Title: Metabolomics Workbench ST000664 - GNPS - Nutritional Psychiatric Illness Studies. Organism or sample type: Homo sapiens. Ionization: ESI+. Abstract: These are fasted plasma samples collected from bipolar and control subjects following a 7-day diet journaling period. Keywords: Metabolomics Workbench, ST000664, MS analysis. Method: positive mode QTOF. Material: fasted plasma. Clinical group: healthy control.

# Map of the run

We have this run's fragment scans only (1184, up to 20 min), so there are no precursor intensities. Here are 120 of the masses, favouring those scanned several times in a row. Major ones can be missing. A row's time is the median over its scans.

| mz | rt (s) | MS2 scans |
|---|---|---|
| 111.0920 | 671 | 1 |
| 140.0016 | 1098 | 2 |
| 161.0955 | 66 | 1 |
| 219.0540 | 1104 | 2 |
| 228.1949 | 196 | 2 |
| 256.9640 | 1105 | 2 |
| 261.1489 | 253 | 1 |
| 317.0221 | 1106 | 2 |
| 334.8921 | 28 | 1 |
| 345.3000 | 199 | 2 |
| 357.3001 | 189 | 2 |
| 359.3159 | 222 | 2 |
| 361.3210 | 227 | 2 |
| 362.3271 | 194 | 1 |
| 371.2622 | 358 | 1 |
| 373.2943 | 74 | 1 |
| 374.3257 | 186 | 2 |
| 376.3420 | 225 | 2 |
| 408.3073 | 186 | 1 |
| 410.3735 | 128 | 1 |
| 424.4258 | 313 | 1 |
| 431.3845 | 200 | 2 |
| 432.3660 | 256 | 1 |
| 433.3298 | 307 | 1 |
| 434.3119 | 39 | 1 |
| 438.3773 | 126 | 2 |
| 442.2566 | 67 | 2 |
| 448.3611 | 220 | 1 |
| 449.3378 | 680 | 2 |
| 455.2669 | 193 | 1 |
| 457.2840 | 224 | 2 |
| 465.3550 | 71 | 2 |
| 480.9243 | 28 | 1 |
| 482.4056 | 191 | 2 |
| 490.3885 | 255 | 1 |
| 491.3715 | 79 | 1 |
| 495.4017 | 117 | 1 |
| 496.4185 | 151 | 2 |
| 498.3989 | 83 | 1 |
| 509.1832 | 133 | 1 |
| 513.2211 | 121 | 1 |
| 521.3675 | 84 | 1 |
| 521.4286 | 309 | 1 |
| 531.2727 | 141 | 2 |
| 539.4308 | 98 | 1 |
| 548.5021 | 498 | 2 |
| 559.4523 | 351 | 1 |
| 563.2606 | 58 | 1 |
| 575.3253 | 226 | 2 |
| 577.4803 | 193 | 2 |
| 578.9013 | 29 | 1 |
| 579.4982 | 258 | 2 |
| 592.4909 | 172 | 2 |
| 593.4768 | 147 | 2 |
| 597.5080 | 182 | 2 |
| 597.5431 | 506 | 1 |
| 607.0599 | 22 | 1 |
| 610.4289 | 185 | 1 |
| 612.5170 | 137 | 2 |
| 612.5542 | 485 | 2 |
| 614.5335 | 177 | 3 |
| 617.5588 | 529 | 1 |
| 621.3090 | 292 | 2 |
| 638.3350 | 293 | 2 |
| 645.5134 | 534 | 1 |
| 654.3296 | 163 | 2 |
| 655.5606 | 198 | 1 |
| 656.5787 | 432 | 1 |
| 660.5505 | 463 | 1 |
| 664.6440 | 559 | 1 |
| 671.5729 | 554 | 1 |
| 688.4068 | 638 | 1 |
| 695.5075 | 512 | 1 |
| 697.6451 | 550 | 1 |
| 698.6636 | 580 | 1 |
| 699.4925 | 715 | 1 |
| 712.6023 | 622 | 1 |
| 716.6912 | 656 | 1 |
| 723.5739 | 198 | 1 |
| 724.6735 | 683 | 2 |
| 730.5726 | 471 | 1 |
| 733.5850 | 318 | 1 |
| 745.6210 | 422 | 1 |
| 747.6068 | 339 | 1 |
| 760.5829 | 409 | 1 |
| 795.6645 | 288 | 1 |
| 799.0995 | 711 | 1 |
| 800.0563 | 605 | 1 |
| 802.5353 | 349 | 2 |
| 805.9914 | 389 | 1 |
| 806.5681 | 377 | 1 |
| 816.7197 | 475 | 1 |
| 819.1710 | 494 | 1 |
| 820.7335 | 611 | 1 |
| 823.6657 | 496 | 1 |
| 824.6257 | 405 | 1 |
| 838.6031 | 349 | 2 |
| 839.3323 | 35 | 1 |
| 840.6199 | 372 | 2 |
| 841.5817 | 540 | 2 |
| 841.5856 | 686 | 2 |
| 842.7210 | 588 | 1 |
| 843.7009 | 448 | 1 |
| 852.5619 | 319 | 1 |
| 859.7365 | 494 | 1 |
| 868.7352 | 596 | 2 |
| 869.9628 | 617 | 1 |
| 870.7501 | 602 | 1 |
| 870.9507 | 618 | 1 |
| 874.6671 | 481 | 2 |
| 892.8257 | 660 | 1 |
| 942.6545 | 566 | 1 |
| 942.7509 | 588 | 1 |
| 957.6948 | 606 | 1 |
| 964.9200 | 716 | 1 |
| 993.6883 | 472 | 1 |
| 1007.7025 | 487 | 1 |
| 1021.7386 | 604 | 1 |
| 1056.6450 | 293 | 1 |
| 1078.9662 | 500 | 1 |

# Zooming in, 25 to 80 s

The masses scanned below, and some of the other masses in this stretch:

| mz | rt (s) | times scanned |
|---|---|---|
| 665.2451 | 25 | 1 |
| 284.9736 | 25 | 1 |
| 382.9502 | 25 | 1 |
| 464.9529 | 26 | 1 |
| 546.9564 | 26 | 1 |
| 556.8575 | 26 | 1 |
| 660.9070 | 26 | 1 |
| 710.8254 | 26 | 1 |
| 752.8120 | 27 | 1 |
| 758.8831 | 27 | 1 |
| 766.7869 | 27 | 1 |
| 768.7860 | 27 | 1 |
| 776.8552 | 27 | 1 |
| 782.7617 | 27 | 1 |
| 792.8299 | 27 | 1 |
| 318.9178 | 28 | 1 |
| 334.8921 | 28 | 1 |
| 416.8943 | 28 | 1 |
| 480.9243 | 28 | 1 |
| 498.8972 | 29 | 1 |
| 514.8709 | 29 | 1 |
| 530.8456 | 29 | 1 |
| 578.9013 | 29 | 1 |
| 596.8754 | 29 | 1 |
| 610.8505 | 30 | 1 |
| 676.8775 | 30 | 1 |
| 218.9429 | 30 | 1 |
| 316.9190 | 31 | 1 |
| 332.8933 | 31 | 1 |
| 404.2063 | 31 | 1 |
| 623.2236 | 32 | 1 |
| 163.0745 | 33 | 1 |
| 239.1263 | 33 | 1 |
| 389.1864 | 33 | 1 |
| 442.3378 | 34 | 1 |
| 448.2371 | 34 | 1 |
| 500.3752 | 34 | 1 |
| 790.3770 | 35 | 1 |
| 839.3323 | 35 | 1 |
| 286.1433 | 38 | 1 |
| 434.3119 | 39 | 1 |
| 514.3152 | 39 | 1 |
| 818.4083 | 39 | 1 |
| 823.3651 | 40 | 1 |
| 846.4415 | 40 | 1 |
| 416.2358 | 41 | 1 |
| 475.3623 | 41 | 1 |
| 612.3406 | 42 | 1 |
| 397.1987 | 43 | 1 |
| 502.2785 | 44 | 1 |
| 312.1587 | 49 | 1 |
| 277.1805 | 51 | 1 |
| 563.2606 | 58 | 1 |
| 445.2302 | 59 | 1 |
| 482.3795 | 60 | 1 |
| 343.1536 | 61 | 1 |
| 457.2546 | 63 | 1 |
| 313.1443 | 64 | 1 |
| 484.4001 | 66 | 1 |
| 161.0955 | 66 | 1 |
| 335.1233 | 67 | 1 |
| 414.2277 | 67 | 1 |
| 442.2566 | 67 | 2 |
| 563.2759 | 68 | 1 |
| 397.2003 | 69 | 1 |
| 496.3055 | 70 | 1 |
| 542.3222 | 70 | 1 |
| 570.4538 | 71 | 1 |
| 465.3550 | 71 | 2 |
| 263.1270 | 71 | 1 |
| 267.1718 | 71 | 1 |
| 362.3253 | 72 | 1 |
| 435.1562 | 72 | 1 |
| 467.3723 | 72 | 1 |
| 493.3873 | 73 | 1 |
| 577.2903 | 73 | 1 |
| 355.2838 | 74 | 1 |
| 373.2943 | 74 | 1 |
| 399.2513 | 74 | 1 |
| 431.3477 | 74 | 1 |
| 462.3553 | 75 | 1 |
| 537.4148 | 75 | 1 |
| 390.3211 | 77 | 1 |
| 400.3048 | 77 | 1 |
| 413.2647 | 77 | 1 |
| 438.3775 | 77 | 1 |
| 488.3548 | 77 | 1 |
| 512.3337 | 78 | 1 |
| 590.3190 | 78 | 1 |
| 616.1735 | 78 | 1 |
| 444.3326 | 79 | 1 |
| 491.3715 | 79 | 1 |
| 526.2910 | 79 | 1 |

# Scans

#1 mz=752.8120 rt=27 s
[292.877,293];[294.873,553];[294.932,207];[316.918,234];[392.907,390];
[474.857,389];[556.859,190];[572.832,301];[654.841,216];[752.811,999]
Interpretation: Mass differences fit H3PO4 to 654.841. Candidate ion formulas, none certain: C18H8BrCl2N2O22+, score 0.09. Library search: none.

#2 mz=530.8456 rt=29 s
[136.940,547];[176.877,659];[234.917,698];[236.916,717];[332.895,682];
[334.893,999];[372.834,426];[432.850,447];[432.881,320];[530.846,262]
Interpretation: Likely inorganic or metal-containing ion.

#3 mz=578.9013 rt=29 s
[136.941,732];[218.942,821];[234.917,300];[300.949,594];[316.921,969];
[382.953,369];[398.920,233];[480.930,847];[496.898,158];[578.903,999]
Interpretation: Likely inorganic or metal-containing ion.

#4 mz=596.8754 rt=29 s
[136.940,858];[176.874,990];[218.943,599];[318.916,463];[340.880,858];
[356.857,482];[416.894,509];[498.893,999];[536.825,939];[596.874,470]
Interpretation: Likely inorganic or metal-containing ion. A better scan would help confirm this.

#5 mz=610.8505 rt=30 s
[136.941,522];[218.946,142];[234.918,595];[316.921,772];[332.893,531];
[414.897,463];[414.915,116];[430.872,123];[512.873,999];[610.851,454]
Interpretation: Likely inorganic or metal-containing ion.

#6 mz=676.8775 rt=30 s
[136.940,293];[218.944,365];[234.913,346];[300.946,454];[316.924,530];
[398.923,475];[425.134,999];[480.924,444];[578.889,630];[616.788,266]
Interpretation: Likely inorganic or metal-containing ion. A better scan would help confirm this.

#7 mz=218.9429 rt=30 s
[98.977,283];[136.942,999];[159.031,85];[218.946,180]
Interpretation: Likely inorganic or metal-containing ion.

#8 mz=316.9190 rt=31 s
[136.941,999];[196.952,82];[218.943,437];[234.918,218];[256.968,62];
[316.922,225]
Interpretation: Reads as salt cluster ion (C4H9O8PNaK2+).

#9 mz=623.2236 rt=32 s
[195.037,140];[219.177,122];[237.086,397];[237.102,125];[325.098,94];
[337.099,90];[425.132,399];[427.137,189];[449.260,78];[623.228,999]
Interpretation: Tentative composition C34H35N6O2S2+. Another ion of the same compound would help confirm this.

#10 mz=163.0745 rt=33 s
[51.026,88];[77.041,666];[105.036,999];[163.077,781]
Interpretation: Tentative composition C10H11O2+. Possibly formed in the source. Some main peaks are unassigned, so the spectrum may be mixed.

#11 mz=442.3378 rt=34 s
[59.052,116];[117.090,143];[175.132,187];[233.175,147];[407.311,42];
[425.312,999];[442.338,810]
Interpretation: Mass differences fit NH3 to 425.312. Likely PPG (7), CC(O)COC(C)COC(C)COC(C)COC(C)COC(C)COC(C)CO or a close isomer (C21H44O8, [M+NH4]+).
Possible structures for C21H44O8 [M+NH4]+ (probability): PPG (7), CC(O)COC(C)COC(C)COC(C)COC(C)COC(C)COC(C)CO 0.41; CC(O)COCC(C)OCC(C)OCC(C)OCC(C)OCC(C)OCC(C)O 0.07; OCCCOCCCOCCCOCCCOCCCOCCCOCCCO 0.06; something else 0.46

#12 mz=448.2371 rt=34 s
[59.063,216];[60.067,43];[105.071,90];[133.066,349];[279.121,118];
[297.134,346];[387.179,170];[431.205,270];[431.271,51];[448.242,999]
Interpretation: By mass alone: 105.071 C8H9+. No formula scored well. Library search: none.

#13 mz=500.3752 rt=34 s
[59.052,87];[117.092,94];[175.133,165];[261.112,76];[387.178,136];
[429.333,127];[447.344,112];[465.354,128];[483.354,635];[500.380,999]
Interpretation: Mass differences fit NH3 to 483.354. [M+NH4]+ of C24H50O9; a weak lead is PPG (8), CC(O)COC(C)COC(C)COC(C)COC(C)COC(C)COC(C)COC(C)CO or something close to it. A better scan would help confirm this.
Possible structures for C24H50O9 [M+NH4]+ (probability): PPG (8), CC(O)COC(C)COC(C)COC(C)COC(C)COC(C)COC(C)COC(C)CO 0.23; something else 0.77

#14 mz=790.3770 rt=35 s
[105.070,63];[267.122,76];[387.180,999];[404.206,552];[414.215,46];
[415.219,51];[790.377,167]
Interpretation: Tentative composition C44H56NO12+. Another ion of the same compound would help confirm this.

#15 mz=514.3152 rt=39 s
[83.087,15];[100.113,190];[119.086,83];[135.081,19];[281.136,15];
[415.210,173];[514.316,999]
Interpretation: By mass alone: 119.086 C9H11+, 100.113 C6H14N+, 83.087 C6H11+. Candidate ion formulas, none certain: C30H44NO6+, score 0.57. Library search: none.

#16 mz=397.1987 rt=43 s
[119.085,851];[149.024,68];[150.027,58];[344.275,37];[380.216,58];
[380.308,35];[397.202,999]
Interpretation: Tentative composition C24H29O5+.
Possible structures for C24H30O6 [M+H-H2O]+ (probability): Dimethyldibenzylidene sorbitol, Cc1ccc(C2OC3COC(c4ccc(C)c(C)c4)OC3C(C(O)CO)O2)cc1C 0.18; Cc1cc(C)cc(C2OC3COC(c4cc(C)cc(C)c4)OC3C(C(O)CO)O2)c1 0.03; something else 0.79

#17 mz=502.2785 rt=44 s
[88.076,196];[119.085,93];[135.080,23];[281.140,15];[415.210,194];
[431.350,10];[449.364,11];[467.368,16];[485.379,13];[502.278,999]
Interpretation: By mass alone: 88.076 C4H10NO+. Candidate ion formulas, none certain: C28H40NO7+, score 0.38. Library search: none.

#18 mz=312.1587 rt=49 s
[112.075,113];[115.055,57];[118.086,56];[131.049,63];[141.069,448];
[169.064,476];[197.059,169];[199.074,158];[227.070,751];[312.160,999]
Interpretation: [M+H]+ of C19H21NO3, probably Piperettine, O=C(C=CC=CC=Cc1ccc2c(c1)OCO2)N1CCCCC1.
Possible structures for C19H21NO3 [M+H]+ (probability): Piperettine, O=C(C=CC=CC=Cc1ccc2c(c1)OCO2)N1CCCCC1 0.71; something else 0.29

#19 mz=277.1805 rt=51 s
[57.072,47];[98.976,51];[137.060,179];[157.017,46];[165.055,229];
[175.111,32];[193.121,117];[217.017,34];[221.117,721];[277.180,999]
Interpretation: Ion C17H25O3+, likely [M+H]+ of C17H24O3; structure open.

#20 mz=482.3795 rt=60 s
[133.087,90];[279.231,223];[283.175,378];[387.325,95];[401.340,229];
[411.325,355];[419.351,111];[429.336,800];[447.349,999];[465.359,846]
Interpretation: Mass differences fit NH3 to 465.359. Ion C28H52NO5+, likely [M+NH4]+ of C28H48O5; structure open.

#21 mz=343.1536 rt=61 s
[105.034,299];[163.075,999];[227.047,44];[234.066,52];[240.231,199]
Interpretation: [M+H]+ of C20H22O5; best candidate, uncertain: Di(propylene glycol) dibenzoate, CC(COCC(C)OC(=O)c1ccccc1)OC(=O)c1ccccc1. A better scan would help confirm this.
Possible structures for C20H22O5 [M+H]+ (probability): Di(propylene glycol) dibenzoate, CC(COCC(C)OC(=O)c1ccccc1)OC(=O)c1ccccc1 0.57; 2-(2-benzoyloxypropoxy)propyl benzoate, CC(COC(=O)c1ccccc1)OCC(C)OC(=O)c1ccccc1 0.10; 3-(3-benzoyloxypropoxy)propyl benzoate, O=C(OCCCOCCCOC(=O)c1ccccc1)c1ccccc1 0.09; 2-(1-benzoyloxypropan-2-yloxy)propyl benzoate, CC(COC(=O)c1ccccc1)OC(C)COC(=O)c1ccccc1 0.08; something else 0.16

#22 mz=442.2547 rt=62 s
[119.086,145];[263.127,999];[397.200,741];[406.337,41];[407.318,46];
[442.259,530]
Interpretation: Mass differences fit C2H7N to 397.200. By mass alone: 119.086 C9H11+. No formula scored well. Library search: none.

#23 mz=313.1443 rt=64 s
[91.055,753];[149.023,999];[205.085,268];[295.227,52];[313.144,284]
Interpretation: Likely Benzyl butyl phthalate, CCCCOC(=O)c1ccccc1C(=O)OCc1ccccc1 or a close isomer (C19H20O4, [M+H]+).
Possible structures for C19H20O4 [M+H]+ (probability): Benzyl butyl phthalate, CCCCOC(=O)c1ccccc1C(=O)OCc1ccccc1 0.46; something else 0.54

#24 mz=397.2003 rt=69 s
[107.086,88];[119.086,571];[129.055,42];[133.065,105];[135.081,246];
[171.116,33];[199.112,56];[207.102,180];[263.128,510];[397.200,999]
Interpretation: Tentative composition C24H29O5+.
Possible structures for C24H30O6 [M+H-H2O]+ (probability): Dimethyldibenzylidene sorbitol, Cc1ccc(C2OC3COC(c4ccc(C)c(C)c4)OC3C(C(O)CO)O2)cc1C 0.10; Cc1cc(C)cc(C2OC3COC(c4cc(C)cc(C)c4)OC3C(C(O)CO)O2)c1 0.03; something else 0.87

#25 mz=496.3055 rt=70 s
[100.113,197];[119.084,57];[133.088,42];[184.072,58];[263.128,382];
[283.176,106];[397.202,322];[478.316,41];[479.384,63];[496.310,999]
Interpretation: By mass alone: 100.113 C6H14N+. No formula scored well. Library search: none.

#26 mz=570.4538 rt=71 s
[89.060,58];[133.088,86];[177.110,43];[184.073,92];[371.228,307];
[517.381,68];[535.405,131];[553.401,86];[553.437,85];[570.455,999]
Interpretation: Tentative composition C29H64NO9+.

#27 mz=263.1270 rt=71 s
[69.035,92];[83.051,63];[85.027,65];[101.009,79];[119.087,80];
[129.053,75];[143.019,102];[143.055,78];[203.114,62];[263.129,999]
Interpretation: Tentative composition C15H19O4+. A better scan would help confirm this.

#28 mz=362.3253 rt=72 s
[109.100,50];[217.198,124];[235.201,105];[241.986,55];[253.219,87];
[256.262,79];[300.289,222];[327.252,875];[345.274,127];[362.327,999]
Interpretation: Tentative composition C20H44NO4+. Some main peaks are unassigned, so the spectrum may be mixed.

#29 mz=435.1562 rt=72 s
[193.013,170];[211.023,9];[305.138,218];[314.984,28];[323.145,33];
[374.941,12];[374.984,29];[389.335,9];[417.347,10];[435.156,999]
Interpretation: Ion C24H28KO5+, likely [M+K]+ of C24H28O5; structure open. Another ion of the same compound would help confirm this.

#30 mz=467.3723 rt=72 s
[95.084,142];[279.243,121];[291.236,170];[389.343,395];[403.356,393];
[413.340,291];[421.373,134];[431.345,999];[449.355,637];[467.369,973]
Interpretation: Mass differences fit 3 H2O to 413.340, CH2O2 + H2O to 403.356. No formula scored well. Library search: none.

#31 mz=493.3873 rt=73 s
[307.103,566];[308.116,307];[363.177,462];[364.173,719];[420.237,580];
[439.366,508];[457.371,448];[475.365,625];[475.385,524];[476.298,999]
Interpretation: Mass differences fit 2 H2O to 457.371. Tentative composition C30H53O5+. A better scan would help confirm this.

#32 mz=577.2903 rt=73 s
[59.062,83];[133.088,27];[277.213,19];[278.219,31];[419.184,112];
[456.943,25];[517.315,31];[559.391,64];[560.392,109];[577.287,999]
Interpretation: Tentative composition C29H47NaO8P+. Another ion of the same compound would help confirm this.

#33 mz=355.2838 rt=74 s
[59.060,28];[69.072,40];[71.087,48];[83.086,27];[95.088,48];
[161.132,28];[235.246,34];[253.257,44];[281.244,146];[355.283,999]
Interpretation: The ion is C21H39O4+. A better scan would help confirm this.

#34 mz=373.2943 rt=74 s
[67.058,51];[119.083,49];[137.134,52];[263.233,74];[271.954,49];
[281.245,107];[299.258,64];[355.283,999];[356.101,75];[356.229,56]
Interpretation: A weak lead: MG 18:1;O, C21H40O5, [M+H]+. A better scan would help confirm this.

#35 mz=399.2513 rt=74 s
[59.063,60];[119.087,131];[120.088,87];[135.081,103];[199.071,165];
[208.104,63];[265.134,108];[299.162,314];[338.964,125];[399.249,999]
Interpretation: [M+H]+ of C18H39O7P; best candidate, uncertain: Tri(butoxyethyl)phosphate, CCCCOCCOP(=O)(OCCOCCCC)OCCOCCCC.

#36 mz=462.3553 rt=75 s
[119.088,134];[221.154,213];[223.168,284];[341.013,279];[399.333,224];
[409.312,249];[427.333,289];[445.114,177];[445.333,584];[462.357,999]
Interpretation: Mass differences fit NH3 to 445.333. Tentative composition C28H48NO4+.

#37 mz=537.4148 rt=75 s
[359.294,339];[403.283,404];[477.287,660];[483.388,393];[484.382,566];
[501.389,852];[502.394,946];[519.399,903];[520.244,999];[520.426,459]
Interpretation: Mass differences fit 3 H2O to 483.388. No formula scored well. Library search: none.

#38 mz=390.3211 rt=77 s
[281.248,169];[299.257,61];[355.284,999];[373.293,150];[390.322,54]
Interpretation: Appears at about the same time as scan 34, and together they fit one molecule, C21H40O5, as [M+H]+ there and [M+NH4]+ here. The ion is then C21H44NO5+.

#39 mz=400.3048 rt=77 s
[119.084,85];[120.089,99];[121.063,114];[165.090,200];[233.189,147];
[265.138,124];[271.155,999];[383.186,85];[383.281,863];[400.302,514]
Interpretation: Mass differences fit NH3 to 383.281. No formula scored well. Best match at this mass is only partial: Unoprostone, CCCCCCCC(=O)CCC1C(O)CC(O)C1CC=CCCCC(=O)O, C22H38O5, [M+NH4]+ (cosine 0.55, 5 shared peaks).

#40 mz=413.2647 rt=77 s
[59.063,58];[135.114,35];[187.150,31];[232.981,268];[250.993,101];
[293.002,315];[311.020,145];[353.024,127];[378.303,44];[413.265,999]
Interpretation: Tentative composition C24H38NaO4+.

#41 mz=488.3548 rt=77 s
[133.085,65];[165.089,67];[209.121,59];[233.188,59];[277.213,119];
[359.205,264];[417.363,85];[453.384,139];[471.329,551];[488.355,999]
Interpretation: Mass differences fit NH3 to 471.329. Ion C26H50NO7+, likely [M+NH4]+ of C26H46O7; structure open. A better scan would help confirm this.
Possible structures for C26H46O7 [M+NH4]+ (probability): CC(C)(C)CC(C)(C)c1ccc(OCCOCCOCCOCCOCCOCCO)cc1 0.47; something else 0.53

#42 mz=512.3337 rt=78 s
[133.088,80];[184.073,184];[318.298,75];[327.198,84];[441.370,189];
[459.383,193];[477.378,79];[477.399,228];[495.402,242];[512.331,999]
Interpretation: Tentative composition C24H51NO8P+. A better scan would help confirm this.

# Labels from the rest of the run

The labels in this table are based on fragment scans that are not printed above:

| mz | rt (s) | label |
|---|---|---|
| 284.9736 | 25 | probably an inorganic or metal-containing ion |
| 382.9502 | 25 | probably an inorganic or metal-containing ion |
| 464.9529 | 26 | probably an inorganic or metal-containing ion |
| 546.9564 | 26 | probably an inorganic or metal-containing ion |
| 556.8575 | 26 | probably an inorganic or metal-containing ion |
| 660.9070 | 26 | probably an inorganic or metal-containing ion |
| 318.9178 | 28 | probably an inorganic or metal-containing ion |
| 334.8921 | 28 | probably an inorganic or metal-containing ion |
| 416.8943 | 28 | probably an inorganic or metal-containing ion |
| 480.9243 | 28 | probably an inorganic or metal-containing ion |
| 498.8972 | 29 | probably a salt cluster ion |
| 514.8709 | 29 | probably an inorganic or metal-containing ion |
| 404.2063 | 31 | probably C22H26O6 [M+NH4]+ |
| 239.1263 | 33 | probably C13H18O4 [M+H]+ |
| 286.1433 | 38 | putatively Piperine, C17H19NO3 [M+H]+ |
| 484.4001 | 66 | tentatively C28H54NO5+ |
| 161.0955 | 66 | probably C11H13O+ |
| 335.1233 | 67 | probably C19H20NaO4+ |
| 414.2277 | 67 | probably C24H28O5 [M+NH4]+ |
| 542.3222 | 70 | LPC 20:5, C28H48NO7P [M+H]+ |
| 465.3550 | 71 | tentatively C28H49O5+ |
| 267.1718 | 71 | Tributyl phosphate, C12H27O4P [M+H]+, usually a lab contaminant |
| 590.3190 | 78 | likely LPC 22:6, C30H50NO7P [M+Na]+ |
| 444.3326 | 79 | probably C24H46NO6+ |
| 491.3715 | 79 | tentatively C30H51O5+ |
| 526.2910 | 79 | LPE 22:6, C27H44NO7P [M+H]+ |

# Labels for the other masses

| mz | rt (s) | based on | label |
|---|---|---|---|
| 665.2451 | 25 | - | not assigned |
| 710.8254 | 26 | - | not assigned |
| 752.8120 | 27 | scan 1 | not assigned |
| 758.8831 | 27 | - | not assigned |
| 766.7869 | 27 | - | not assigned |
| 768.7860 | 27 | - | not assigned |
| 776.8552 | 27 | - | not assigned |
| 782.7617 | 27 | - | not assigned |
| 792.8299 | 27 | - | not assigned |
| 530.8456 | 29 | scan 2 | probably an inorganic or metal-containing ion |
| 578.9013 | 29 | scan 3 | probably an inorganic or metal-containing ion |
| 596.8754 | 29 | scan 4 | probably an inorganic or metal-containing ion |
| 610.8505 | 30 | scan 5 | probably an inorganic or metal-containing ion |
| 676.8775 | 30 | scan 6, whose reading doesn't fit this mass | not assigned |
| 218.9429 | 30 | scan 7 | probably an inorganic or metal-containing ion |
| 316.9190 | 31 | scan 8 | probably a salt cluster ion |
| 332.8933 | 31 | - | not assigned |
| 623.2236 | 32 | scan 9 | tentatively C34H35N6O2S2+ |
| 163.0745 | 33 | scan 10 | tentatively C10H11O2+ (the spectrum may be mixed) |
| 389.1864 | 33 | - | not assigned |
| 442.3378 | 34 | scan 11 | likely PPG (7) or an isomer, C21H44O8 [M+NH4]+, usually a lab contaminant |
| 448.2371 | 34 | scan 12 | not assigned |
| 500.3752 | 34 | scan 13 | tentatively PPG (8) or an isomer, C24H50O9 [M+NH4]+, usually a lab contaminant |
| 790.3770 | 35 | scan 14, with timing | probably [2M+NH4]+ of the molecule that gives 404.2063 (C22H26O6) |
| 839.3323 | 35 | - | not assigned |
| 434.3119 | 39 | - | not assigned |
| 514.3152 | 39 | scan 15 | not assigned |
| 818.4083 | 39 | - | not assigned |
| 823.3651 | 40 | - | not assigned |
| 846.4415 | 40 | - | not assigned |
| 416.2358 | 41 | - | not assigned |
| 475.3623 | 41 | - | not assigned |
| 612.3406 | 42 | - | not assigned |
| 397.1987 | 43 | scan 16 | tentatively C24H29O5+ |
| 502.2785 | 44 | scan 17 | not assigned |
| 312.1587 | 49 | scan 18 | likely Piperettine, C19H21NO3 [M+H]+ |
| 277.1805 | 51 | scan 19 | probably C17H24O3 [M+H]+ |
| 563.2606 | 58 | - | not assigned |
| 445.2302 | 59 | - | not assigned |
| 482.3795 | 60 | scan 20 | probably C28H48O5 [M+NH4]+ |
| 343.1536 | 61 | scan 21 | tentatively Di(propylene glycol) dibenzoate, C20H22O5 [M+H]+, usually a lab contaminant |
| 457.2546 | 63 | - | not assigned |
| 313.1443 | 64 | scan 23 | likely Benzyl butyl phthalate or an isomer, C19H20O4 [M+H]+, usually a lab contaminant |
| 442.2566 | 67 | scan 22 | not assigned |
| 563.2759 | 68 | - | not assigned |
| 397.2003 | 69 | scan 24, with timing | probably [M+H]+ of the molecule that gives 435.1562 (C24H28O5) |
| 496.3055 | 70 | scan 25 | not assigned |
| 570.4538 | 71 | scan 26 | tentatively C29H64NO9+ |
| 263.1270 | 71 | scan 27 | tentatively C15H19O4+ |
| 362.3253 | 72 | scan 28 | tentatively C20H44NO4+ (the spectrum may be mixed) |
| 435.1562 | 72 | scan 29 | probably C24H28O5 [M+K]+ |
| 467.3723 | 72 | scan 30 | not assigned |
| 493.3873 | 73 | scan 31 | tentatively C30H53O5+ |
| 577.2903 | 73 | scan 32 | tentatively C29H47NaO8P+ |
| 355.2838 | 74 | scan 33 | probably C21H39O4+ |
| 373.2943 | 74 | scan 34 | tentatively MG 18:1;O, C21H40O5 [M+H]+ |
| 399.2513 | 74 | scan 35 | tentatively Tri(butoxyethyl)phosphate, C18H39O7P [M+H]+, usually a lab contaminant |
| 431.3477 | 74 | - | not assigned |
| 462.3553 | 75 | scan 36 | tentatively C28H48NO4+ |
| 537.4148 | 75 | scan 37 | not assigned |
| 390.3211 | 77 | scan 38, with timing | probably [M+NH4]+ of the molecule that gives 373.2943 (tentatively MG 18:1;O) |
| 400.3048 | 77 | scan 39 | not assigned |
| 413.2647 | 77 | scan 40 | tentatively C24H38NaO4+ |
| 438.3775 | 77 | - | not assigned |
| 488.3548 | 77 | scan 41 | probably C26H46O7 [M+NH4]+ |
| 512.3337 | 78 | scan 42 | tentatively C24H51NO8P+ |
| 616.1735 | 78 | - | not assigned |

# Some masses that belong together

- At 31 s, 2 masses probably come from one molecule, C22H26O6: 404.2063 [M+NH4]+ and 790.3770 [2M+NH4]+.
- At 72 s, 2 masses probably come from one molecule, C24H28O5: 435.1562 [M+K]+ and 397.2003 [M+H]+.
- At 74 s, 2 masses probably come from one molecule, tentatively MG 18:1;O (C21H40O5): 373.2943 [M+H]+ and 390.3211 [M+NH4]+.